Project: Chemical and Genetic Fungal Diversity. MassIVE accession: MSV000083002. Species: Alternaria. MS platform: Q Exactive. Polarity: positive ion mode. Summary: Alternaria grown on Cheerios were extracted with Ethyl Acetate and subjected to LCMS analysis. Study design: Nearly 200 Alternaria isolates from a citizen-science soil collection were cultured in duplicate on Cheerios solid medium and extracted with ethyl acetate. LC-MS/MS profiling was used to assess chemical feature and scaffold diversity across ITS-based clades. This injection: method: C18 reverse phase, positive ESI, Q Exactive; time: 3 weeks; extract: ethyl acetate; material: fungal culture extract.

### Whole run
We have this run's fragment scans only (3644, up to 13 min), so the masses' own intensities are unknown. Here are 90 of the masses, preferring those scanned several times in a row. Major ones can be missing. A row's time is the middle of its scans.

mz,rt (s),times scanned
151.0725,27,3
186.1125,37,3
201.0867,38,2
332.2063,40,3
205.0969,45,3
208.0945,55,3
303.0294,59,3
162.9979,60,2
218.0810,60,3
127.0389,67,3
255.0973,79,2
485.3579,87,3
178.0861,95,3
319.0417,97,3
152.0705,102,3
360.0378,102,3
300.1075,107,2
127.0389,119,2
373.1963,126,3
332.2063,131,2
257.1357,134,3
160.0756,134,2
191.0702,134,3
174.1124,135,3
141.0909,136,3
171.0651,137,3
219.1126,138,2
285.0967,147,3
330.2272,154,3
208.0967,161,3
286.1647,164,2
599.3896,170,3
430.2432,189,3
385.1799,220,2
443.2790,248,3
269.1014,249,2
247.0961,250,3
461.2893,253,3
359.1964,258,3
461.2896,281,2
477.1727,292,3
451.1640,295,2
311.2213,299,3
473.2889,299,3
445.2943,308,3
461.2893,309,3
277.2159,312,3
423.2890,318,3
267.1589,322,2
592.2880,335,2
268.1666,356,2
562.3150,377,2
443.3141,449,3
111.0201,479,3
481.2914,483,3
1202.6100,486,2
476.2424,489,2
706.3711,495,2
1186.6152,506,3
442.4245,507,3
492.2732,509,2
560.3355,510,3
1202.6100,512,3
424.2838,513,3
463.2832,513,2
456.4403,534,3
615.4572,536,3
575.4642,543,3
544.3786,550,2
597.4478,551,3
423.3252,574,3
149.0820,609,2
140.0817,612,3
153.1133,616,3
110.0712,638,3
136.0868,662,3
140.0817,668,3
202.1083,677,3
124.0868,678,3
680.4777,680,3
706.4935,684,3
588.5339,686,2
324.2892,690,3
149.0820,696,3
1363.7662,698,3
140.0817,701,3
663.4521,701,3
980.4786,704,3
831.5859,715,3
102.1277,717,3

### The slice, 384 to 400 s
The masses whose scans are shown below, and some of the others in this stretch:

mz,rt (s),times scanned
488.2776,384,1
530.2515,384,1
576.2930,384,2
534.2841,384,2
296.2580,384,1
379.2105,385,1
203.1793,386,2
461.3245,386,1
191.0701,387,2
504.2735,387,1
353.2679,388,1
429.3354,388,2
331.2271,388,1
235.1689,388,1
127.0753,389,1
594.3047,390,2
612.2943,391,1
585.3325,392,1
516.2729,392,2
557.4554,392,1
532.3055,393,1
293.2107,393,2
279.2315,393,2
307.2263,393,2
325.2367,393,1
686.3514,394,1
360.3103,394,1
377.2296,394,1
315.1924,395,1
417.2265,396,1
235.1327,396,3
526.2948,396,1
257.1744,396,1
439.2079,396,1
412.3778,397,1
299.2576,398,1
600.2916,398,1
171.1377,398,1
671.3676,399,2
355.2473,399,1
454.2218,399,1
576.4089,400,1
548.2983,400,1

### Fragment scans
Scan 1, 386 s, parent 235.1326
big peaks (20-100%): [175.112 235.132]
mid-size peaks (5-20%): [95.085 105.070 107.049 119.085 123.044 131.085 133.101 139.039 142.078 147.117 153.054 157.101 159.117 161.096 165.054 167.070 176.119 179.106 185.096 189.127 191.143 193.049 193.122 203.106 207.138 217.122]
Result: Ion formula C14H19O3+; adduct and structure open.
Fragment ions:
m/z 95.085 C7H11+ loss of C7H8O3
m/z 105.070 C8H9+ loss of C6H10O3
m/z 107.049 C7H7O+ loss of C7H12O2
m/z 119.085 C9H11+ loss of C5H8O3
m/z 123.044 C7H7O2+ loss of C7H12O
m/z 131.085 C10H11+ loss of C4H8O3
m/z 133.101 C10H13+ loss of C4H6O3
m/z 139.039 C7H7O3+ loss of C7H12
m/z 142.078 C11H10+•
m/z 147.117 C11H15+ loss of C3H4O3
m/z 153.054 C8H9O3+ loss of C6H10
m/z 157.101 C12H13+ loss of C2H6O3
m/z 159.117 C12H15+ loss of C2H4O3
m/z 161.096 C11H13O+ loss of C3H6O2
m/z 165.054 C9H9O3+ loss of C5H10
m/z 167.070 C9H11O3+ loss of C5H8
m/z 175.112 C12H15O+ loss of C2H4O2
m/z 176.119 C12H16O+•
m/z 179.106 C11H15O2+ loss of C3H4O
m/z 185.096 C13H13O+
m/z 189.127 C13H17O+ loss of CH2O2
m/z 191.143 C13H19O+ loss of CO2
m/z 193.122 C12H17O2+ loss of C2H2O
m/z 203.106 C13H15O2+ loss of CH4O
m/z 207.138 C13H19O2+ loss of CO
m/z 217.122 C14H17O2+ loss of H2O
m/z 235.132 precursor

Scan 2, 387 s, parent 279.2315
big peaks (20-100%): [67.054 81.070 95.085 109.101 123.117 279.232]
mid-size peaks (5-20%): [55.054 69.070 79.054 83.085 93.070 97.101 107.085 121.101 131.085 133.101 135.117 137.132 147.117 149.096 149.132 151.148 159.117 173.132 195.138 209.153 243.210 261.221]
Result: Ion formula C18H31O2+; adduct and structure open. Likely class: Fatty Acyls.
Fragment ions:
m/z 55.054 C4H7+
m/z 67.054 C5H7+
m/z 69.070 C5H9+
m/z 79.054 C6H7+
m/z 81.070 C6H9+ loss of C12H22O2
m/z 83.085 C6H11+ loss of C12H20O2
m/z 93.070 C7H9+ loss of C11H22O2
m/z 95.085 C7H11+ loss of C11H20O2
m/z 97.101 C7H13+ loss of C11H18O2
m/z 107.085 C8H11+ loss of C10H20O2
m/z 109.101 C8H13+ loss of C10H18O2
m/z 123.117 C9H15+ loss of C9H16O2
m/z 131.085 C10H11+
m/z 133.101 C10H13+ loss of C8H18O2
m/z 135.117 C10H15+ loss of C8H16O2
m/z 137.132 C10H17+ loss of C8H14O2
m/z 147.117 C11H15+ loss of C7H16O2
m/z 149.096 C10H13O+ loss of C8H18O
m/z 149.132 C11H17+ loss of C7H14O2
m/z 151.148 C11H19+ loss of C7H12O2
m/z 195.138 C12H19O2+ loss of C6H12
m/z 209.153 C13H21O2+ loss of C5H10
m/z 243.210 C18H27+ loss of 2 H2O
m/z 261.221 C18H29O+ loss of H2O
m/z 279.232 precursor

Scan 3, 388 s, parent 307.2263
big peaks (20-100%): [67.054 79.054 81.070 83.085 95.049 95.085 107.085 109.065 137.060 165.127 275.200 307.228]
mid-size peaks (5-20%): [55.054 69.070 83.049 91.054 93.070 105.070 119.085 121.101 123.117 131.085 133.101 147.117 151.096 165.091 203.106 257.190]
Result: Ion formula C19H31O3+; adduct and structure open.
Fragment ions:
m/z 55.054 C4H7+
m/z 67.054 C5H7+
m/z 69.070 C5H9+
m/z 79.054 C6H7+
m/z 81.070 C6H9+
m/z 83.049 C5H7O+
m/z 83.085 C6H11+
m/z 91.054 C7H7+
m/z 93.070 C7H9+
m/z 95.049 C6H7O+
m/z 95.085 C7H11+
m/z 105.070 C8H9+
m/z 107.085 C8H11+
m/z 109.065 C7H9O+ loss of C12H22O2
m/z 119.085 C9H11+ loss of C10H20O3
m/z 123.117 C9H15+ loss of C10H16O3
m/z 131.085 C10H11+ loss of C9H20O3
m/z 133.101 C10H13+ loss of C9H18O3
m/z 137.060 C8H9O2+ loss of C11H22O
m/z 147.117 C11H15+ loss of C8H16O3
m/z 165.091 C10H13O2+ loss of C9H18O
m/z 165.127 C11H17O+ loss of C8H14O2
m/z 257.190 C18H25O+
m/z 275.200 C18H27O2+ loss of CH4O
m/z 307.228 precursor

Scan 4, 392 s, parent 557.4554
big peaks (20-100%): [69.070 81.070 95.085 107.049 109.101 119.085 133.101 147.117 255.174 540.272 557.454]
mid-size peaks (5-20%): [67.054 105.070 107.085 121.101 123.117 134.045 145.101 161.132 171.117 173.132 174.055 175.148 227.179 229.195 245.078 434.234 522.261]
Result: Ion formula C36H61O4+; adduct and structure open.
Fragment ions:
m/z 67.054 C5H7+
m/z 69.070 C5H9+
m/z 81.070 C6H9+
m/z 95.085 C7H11+
m/z 105.070 C8H9+
m/z 107.049 C7H7O+
m/z 107.085 C8H11+
m/z 109.101 C8H13+
m/z 119.085 C9H11+
m/z 123.117 C9H15+
m/z 133.101 C10H13+
m/z 145.101 C11H13+
m/z 147.117 C11H15+
m/z 161.132 C12H17+
m/z 171.117 C13H15+
m/z 173.132 C13H17+
m/z 175.148 C13H19+
m/z 227.179 C17H23+
m/z 229.195 C17H25+
m/z 255.174 C18H23O+
m/z 557.454 precursor

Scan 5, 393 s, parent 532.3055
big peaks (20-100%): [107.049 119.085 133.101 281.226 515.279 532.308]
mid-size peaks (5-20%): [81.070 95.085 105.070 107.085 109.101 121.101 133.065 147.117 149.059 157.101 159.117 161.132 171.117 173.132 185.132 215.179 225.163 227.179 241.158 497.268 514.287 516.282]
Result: Ion formula C33H42NO5+; adduct and structure open.
Fragment ions:
m/z 81.070 C6H9+
m/z 95.085 C7H11+
m/z 105.070 C8H9+
m/z 107.049 C7H7O+
m/z 107.085 C8H11+
m/z 109.101 C8H13+
m/z 119.085 C9H11+
m/z 133.065 C9H9O+
m/z 133.101 C10H13+
m/z 147.117 C11H15+
m/z 149.059 C9H9O2+
m/z 157.101 C12H13+
m/z 159.117 C12H15+
m/z 161.132 C12H17+
m/z 171.117 C13H15+
m/z 173.132 C13H17+
m/z 185.132 C14H17+
m/z 215.179 C16H23+
m/z 225.163 C17H21+
m/z 227.179 C17H23+
m/z 241.158 C17H21O+
m/z 281.226 C21H29+
m/z 497.268 C33H37O4+ loss of H2O + NH3
m/z 515.279 C33H39O5+ loss of NH3
m/z 532.308 precursor

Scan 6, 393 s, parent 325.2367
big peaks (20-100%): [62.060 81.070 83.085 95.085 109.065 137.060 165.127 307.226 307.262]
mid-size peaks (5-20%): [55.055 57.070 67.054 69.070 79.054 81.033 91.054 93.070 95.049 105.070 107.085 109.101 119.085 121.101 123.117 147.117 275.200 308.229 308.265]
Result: Likely formula C19H32O4 ([M+H]+, ion C19H33O4+).
Fragment ions:
m/z 55.055 C4H7+
m/z 57.070 C4H9+
m/z 67.054 C5H7+
m/z 69.070 C5H9+
m/z 79.054 C6H7+
m/z 81.033 C5H5O+
m/z 81.070 C6H9+
m/z 83.085 C6H11+
m/z 91.054 C7H7+
m/z 93.070 C7H9+
m/z 95.049 C6H7O+
m/z 95.085 C7H11+
m/z 105.070 C8H9+
m/z 107.085 C8H11+
m/z 109.065 C7H9O+
m/z 109.101 C8H13+
m/z 119.085 C9H11+
m/z 123.117 C9H15+
m/z 137.060 C8H9O2+ loss of C11H24O2
m/z 147.117 C11H15+ loss of C8H18O4
m/z 165.127 C11H17O+ loss of C8H16O3
m/z 275.200 C18H27O2+
m/z 307.226 C19H31O3+ loss of H2O

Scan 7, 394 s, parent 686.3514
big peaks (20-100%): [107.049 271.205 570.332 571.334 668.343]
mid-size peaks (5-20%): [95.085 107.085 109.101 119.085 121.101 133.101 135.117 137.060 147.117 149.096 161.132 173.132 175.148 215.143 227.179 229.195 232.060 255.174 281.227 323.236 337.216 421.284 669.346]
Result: Ranked ion formulas (unconfirmed): C32H57NNaO11S+ 0.11. Small ions: 173.132 C13H17+, 161.132 C12H17+, 149.096 C10H13O+, 147.117 C11H15+, 137.060 C8H9O2+, 135.117 C10H15+, 133.101 C10H13+, 119.085 C9H11+, 109.101 C8H13+, 107.085 C8H11+, 107.049 C7H7O+, 95.085 C7H11+.

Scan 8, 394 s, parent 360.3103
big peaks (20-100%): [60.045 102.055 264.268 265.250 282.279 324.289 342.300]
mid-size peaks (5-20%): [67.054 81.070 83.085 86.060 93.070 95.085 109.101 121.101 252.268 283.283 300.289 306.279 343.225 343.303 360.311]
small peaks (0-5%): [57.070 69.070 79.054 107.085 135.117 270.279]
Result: [M+H]+ of Cer 20:0;O3, C20H41NO4; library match, given at the level the spectrum supports.
Fragment ions:
m/z 57.070 C4H9+
m/z 60.045 C2H6NO+
m/z 67.054 C5H7+
m/z 69.070 C5H9+
m/z 79.054 C6H7+
m/z 81.070 C6H9+
m/z 83.085 C6H11+
m/z 86.060 C4H8NO+
m/z 93.070 C7H9+
m/z 95.085 C7H11+
m/z 102.055 C4H8NO2+
m/z 107.085 C8H11+
m/z 109.101 C8H13+
m/z 135.117 C10H15+
m/z 252.268 C17H34N+ loss of C3H8O4
m/z 264.268 C18H34N+
m/z 270.279 C17H36NO+ loss of C3H6O3
m/z 282.279 C18H36NO+ loss of C2H6O3
m/z 300.289 C18H38NO2+ loss of C2H4O2
m/z 306.279 C20H36NO+ loss of 3 H2O
m/z 324.289 C20H38NO2+ loss of 2 H2O
m/z 342.300 C20H40NO3+ loss of H2O
m/z 360.311 precursor

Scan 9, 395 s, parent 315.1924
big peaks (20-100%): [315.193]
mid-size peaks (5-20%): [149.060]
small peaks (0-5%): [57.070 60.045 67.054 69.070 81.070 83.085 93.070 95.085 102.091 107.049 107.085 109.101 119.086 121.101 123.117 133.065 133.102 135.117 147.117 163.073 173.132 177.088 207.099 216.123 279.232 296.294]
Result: Likely formula C18H28O3 ([M+Na]+, ion C18H28NaO3+). This scan alone may not settle the call.
Fragment ions:
m/z 57.070 C4H9+
m/z 67.054 C5H7+
m/z 69.070 C5H9+
m/z 81.070 C6H9+
m/z 83.085 C6H11+
m/z 93.070 C7H9+
m/z 95.085 C7H11+
m/z 107.049 C7H7O+
m/z 107.085 C8H11+
m/z 109.101 C8H13+
m/z 119.086 C9H11+ loss of C9H17NaO3
m/z 123.117 C9H15+ loss of C9H13NaO3
m/z 133.065 C9H9O+ loss of C9H19NaO2
m/z 133.102 C10H13+ loss of C8H15NaO3
m/z 135.117 C10H15+ loss of C8H13NaO3
m/z 147.117 C11H15+ loss of C7H13NaO3
m/z 149.060 C9H9O2+ loss of C9H19NaO
m/z 163.073 C8H12NaO2+ loss of C10H16O
m/z 173.132 C13H17+ loss of C5H11NaO3
m/z 177.088 C9H14NaO2+ loss of C9H14O
m/z 207.099 C10H16NaO3+ loss of C8H12
m/z 315.193 precursor

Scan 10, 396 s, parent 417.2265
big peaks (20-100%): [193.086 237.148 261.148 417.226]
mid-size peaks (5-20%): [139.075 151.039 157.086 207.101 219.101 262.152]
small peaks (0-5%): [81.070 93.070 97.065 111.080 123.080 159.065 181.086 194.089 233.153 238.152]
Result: Likely formula C24H32O6 ([M+H]+, ion C24H33O6+).
Fragment ions:
m/z 139.075 C8H11O2+
m/z 151.039 C8H7O3+
m/z 157.086 C8H13O3+
m/z 193.086 C11H13O3+
m/z 207.101 C12H15O3+
m/z 219.101 C13H15O3+ loss of C11H18O3
m/z 237.148 C14H21O3+ loss of C10H12O3
m/z 261.148 C16H21O3+ loss of C8H12O3
m/z 417.226 precursor

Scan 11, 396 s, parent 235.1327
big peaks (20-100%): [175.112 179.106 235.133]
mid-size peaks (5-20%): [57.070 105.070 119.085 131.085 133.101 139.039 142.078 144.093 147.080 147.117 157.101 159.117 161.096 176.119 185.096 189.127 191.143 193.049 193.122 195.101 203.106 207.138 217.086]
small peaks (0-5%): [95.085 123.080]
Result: Ion formula C14H19O3+; adduct and structure open.
Fragment ions:
m/z 57.070 C4H9+ loss of C10H10O3
m/z 95.085 C7H11+ loss of C7H8O3
m/z 105.070 C8H9+ loss of C6H10O3
m/z 119.085 C9H11+ loss of C5H8O3
m/z 123.080 C8H11O+ loss of C6H8O2
m/z 131.085 C10H11+ loss of C4H8O3
m/z 133.101 C10H13+ loss of C4H6O3
m/z 139.039 C7H7O3+ loss of C7H12
m/z 142.078 C11H10+•
m/z 144.093 C11H12+•
m/z 147.080 C10H11O+ loss of C4H8O2
m/z 147.117 C11H15+ loss of C3H4O3
m/z 157.101 C12H13+ loss of C2H6O3
m/z 159.117 C12H15+ loss of C2H4O3
m/z 161.096 C11H13O+ loss of C3H6O2
m/z 175.112 C12H15O+ loss of C2H4O2
m/z 176.119 C12H16O+•
m/z 179.106 C11H15O2+ loss of C3H4O
m/z 185.096 C13H13O+
m/z 189.127 C13H17O+ loss of CH2O2
m/z 191.143 C13H19O+ loss of CO2
m/z 193.122 C12H17O2+ loss of C2H2O
m/z 195.101 C11H15O3+ loss of C3H4
m/z 203.106 C13H15O2+ loss of CH4O
m/z 207.138 C13H19O2+ loss of CO
m/z 235.133 precursor

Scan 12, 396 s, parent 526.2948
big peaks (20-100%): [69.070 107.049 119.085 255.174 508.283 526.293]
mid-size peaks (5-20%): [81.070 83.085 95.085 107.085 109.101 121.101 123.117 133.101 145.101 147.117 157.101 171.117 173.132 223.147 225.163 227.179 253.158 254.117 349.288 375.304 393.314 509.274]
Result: Best ion formula, uncertain: C34H40NO4+. This scan alone may not settle the call.
Fragment ions:
m/z 69.070 C5H9+
m/z 81.070 C6H9+
m/z 83.085 C6H11+
m/z 95.085 C7H11+
m/z 107.049 C7H7O+
m/z 107.085 C8H11+
m/z 109.101 C8H13+
m/z 119.085 C9H11+
m/z 123.117 C9H15+
m/z 133.101 C10H13+
m/z 145.101 C11H13+
m/z 147.117 C11H15+
m/z 157.101 C12H13+
m/z 171.117 C13H15+
m/z 173.132 C13H17+
m/z 223.147 C17H19+
m/z 225.163 C17H21+
m/z 227.179 C17H23+
m/z 253.158 C18H21O+
m/z 254.117 C16H16NO2+
m/z 255.174 C18H23O+
m/z 508.283 C34H38NO3+ loss of H2O
m/z 526.293 precursor

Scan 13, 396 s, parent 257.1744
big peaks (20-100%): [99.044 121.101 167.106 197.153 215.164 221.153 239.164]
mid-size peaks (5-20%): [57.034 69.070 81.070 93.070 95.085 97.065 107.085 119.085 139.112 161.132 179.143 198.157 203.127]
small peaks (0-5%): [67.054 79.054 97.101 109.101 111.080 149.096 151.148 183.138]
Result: Ion formula C14H25O4+; adduct and structure open.
Fragment ions:
m/z 57.034 C3H5O+
m/z 67.054 C5H7+ loss of C9H18O4
m/z 69.070 C5H9+ loss of C9H16O4
m/z 79.054 C6H7+ loss of C8H18O4
m/z 81.070 C6H9+ loss of C8H16O4
m/z 93.070 C7H9+ loss of C7H16O4
m/z 95.085 C7H11+ loss of C7H14O4
m/z 97.065 C6H9O+ loss of C8H16O3
m/z 97.101 C7H13+ loss of C7H12O4
m/z 99.044 C5H7O2+ loss of C9H18O2
m/z 107.085 C8H11+ loss of C6H14O4
m/z 109.101 C8H13+ loss of C6H12O4
m/z 111.080 C7H11O+ loss of C7H14O3
m/z 119.085 C9H11+
m/z 139.112 C9H15O+ loss of C5H10O3
m/z 161.132 C12H17+
m/z 167.106 C10H15O2+ loss of C4H10O2
m/z 179.143 C12H19O+ loss of C2H6O3
m/z 183.138 C11H19O2+ loss of C3H6O2
m/z 197.153 C12H21O2+ loss of C2H4O2
m/z 203.127 C10H19O4+ loss of C4H6
m/z 215.164 C12H23O3+ loss of C2H2O
m/z 221.153 C14H21O2+ loss of 2 H2O
m/z 239.164 C14H23O3+ loss of H2O

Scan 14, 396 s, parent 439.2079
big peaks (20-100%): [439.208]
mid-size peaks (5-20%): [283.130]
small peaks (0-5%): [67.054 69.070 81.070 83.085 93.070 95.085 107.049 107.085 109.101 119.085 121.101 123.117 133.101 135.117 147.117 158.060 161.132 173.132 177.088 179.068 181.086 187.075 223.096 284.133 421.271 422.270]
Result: Appears at about the same time as scan 10, and the two masses fit one molecule, C24H32O6, as [M+H]+ there and [M+Na]+ here. So this ion is probably C24H32NaO6+.
Fragment ions:
m/z 67.054 C5H7+
m/z 69.070 C5H9+
m/z 81.070 C6H9+
m/z 83.085 C6H11+
m/z 93.070 C7H9+
m/z 95.085 C7H11+
m/z 107.049 C7H7O+
m/z 107.085 C8H11+
m/z 109.101 C8H13+
m/z 119.085 C9H11+
m/z 123.117 C9H15+
m/z 133.101 C10H13+
m/z 135.117 C10H15+
m/z 147.117 C11H15+
m/z 161.132 C12H17+
m/z 173.132 C13H17+
m/z 177.088 C9H14NaO2+
m/z 179.068 C8H12NaO3+
m/z 181.086 C10H13O3+
m/z 187.075 C12H11O2+
m/z 223.096 C12H15O4+
m/z 283.130 C16H20NaO3+ loss of C8H12O3
m/z 439.208 precursor

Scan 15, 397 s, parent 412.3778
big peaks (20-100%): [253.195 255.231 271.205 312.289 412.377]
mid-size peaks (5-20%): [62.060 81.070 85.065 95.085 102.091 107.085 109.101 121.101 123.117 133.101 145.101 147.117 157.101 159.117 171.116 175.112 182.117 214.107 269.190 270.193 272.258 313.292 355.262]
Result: Likely formula C25H49NO3 ([M+H]+, ion C25H50NO3+). This scan alone may not settle the call.
Fragment ions:
m/z 62.060 C2H8NO+
m/z 81.070 C6H9+
m/z 85.065 C5H9O+
m/z 95.085 C7H11+
m/z 102.091 C5H12NO+
m/z 107.085 C8H11+
m/z 109.101 C8H13+
m/z 123.117 C9H15+
m/z 133.101 C10H13+
m/z 145.101 C11H13+
m/z 147.117 C11H15+
m/z 157.101 C12H13+
m/z 159.117 C12H15+
m/z 171.116 C13H15+
m/z 175.112 C12H15O+
m/z 182.117 C10H16NO2+
m/z 255.231 C16H31O2+ loss of C9H19NO
m/z 272.258 C16H34NO2+ loss of C9H16O
m/z 312.289 C19H38NO2+ loss of C6H12O
m/z 412.377 precursor
Possible structures for C25H49NO3 [M+H]+ (probability):
CCCCCCCCCCCCCC(=O)OCCN1C(C)(C)CC(O)CC1(C)C (in silico) (0.15)
other (0.85)

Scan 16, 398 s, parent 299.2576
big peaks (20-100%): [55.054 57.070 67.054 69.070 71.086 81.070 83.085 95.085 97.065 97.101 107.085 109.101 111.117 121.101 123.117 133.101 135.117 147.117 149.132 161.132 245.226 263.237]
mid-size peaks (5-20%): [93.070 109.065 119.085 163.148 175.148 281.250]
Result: Ion formula C18H35O3+; adduct and structure open.
Fragment ions:
m/z 55.054 C4H7+
m/z 57.070 C4H9+
m/z 67.054 C5H7+
m/z 69.070 C5H9+
m/z 71.086 C5H11+
m/z 81.070 C6H9+
m/z 83.085 C6H11+
m/z 93.070 C7H9+
m/z 95.085 C7H11+
m/z 97.065 C6H9O+
m/z 97.101 C7H13+
m/z 107.085 C8H11+
m/z 109.065 C7H9O+
m/z 109.101 C8H13+ loss of C10H22O3
m/z 111.117 C8H15+ loss of C10H20O3
m/z 119.085 C9H11+
m/z 123.117 C9H15+ loss of C9H20O3
m/z 133.101 C10H13+
m/z 135.117 C10H15+
m/z 147.117 C11H15+
m/z 149.132 C11H17+
m/z 161.132 C12H17+
m/z 163.148 C12H19+
m/z 245.226 C18H29+ loss of 3 H2O
m/z 263.237 C18H31O+ loss of 2 H2O

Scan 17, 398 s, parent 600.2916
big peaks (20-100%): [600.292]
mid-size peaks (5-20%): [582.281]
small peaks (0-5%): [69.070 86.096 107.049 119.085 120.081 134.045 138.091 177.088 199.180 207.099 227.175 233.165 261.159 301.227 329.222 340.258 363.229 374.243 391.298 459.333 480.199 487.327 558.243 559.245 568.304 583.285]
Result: Likely formula C34H43NO7 ([M+Na]+, ion C34H43NNaO7+). This scan alone may not settle the call.
Fragment ions:
m/z 69.070 C5H9+
m/z 86.096 C5H12N+
m/z 107.049 C7H7O+
m/z 119.085 C9H11+
m/z 120.081 C8H10N+
m/z 134.045 C4H8NO4+
m/z 138.091 C8H12NO+
m/z 177.088 C9H14NaO2+
m/z 207.099 C10H16NaO3+
m/z 363.229 C23H32NaO2+
m/z 374.243 C21H35NaO4+•
m/z 391.298 C28H39O+
m/z 480.199 C25H31NNaO7+ loss of C9H12
m/z 582.281 C34H41NNaO6+ loss of H2O
m/z 600.292 precursor

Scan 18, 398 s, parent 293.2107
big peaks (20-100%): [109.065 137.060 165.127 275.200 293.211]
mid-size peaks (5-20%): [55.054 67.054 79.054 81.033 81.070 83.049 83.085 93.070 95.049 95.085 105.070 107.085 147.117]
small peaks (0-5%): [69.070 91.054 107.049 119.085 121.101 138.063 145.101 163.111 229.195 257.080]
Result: Comes out with scan 9, and together they fit one molecule, C18H28O3, as [M+Na]+ there and [M+H]+ here. The ion is then C18H29O3+.
Fragment ions:
m/z 55.054 C4H7+
m/z 67.054 C5H7+
m/z 79.054 C6H7+
m/z 81.033 C5H5O+
m/z 81.070 C6H9+
m/z 83.049 C5H7O+
m/z 83.085 C6H11+
m/z 91.054 C7H7+
m/z 93.070 C7H9+
m/z 95.049 C6H7O+ loss of C12H22O2
m/z 95.085 C7H11+ loss of C11H18O3
m/z 105.070 C8H9+ loss of C10H20O3
m/z 107.085 C8H11+ loss of C10H18O3
m/z 109.065 C7H9O+ loss of C11H20O2
m/z 119.085 C9H11+ loss of C9H18O3
m/z 137.060 C8H9O2+ loss of C10H20O
m/z 147.117 C11H15+ loss of C7H14O3
m/z 165.127 C11H17O+ loss of C7H12O2
m/z 275.200 C18H27O2+ loss of H2O
m/z 293.211 precursor

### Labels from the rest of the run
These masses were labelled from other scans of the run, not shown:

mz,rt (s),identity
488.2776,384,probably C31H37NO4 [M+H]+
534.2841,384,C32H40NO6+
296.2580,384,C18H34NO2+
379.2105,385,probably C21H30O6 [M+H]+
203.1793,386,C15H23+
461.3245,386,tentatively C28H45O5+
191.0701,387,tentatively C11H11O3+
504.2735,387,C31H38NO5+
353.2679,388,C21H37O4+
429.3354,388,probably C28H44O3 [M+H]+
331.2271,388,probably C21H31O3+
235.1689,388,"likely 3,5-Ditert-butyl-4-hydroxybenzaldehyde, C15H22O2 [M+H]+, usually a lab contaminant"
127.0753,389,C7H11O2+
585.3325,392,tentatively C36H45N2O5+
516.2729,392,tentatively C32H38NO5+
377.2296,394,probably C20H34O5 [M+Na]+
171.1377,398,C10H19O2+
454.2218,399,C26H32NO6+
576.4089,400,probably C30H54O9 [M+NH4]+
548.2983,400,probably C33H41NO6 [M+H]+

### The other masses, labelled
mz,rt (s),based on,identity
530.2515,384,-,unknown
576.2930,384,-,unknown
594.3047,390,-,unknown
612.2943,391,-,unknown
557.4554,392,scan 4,C36H61O4+
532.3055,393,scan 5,C33H42NO5+
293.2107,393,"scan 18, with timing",probably [M+H]+ of the molecule that gives 315.1924 (C18H28O3)
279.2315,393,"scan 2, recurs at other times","C18H31O2+ (perhaps background, or a peak's tail)"
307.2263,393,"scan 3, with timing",probably [M+H-H2O]+ of the molecule that gives 325.2367 (C19H32O4)
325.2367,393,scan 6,probably C19H32O4 [M+H]+
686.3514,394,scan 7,unknown
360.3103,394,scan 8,"putatively Cer 20:0;O3, C20H41NO4 [M+H]+"
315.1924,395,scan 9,probably C18H28O3 [M+Na]+
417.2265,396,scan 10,probably C24H32O6 [M+H]+
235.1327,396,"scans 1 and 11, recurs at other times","C14H19O3+ (perhaps background, or a peak's tail)"
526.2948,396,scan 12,tentatively C34H40NO4+
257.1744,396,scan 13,C14H25O4+
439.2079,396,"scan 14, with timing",probably [M+Na]+ of the molecule that gives 417.2265 (C24H32O6)
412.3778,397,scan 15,probably C25H49NO3 [M+H]+
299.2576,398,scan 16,C18H35O3+
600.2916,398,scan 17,probably C34H43NO7 [M+Na]+
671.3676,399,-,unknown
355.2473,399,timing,probably [M+H]+ of the molecule that gives 377.2296 (C20H34O5)

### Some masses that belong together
- At 393 s, 2 masses probably come from one molecule, C19H32O4: 325.2367 [M+H]+ and 307.2263 [M+H-H2O]+.
- At 394 s, 2 masses probably come from one molecule, C20H34O5: 377.2296 [M+Na]+ and 355.2473 [M+H]+.
- At 395 s, 2 masses probably come from one molecule, C18H28O3: 315.1924 [M+Na]+ and 293.2107 [M+H]+.
- At 396 s, 2 masses probably come from one molecule, C24H32O6: 417.2265 [M+H]+ and 439.2079 [M+Na]+.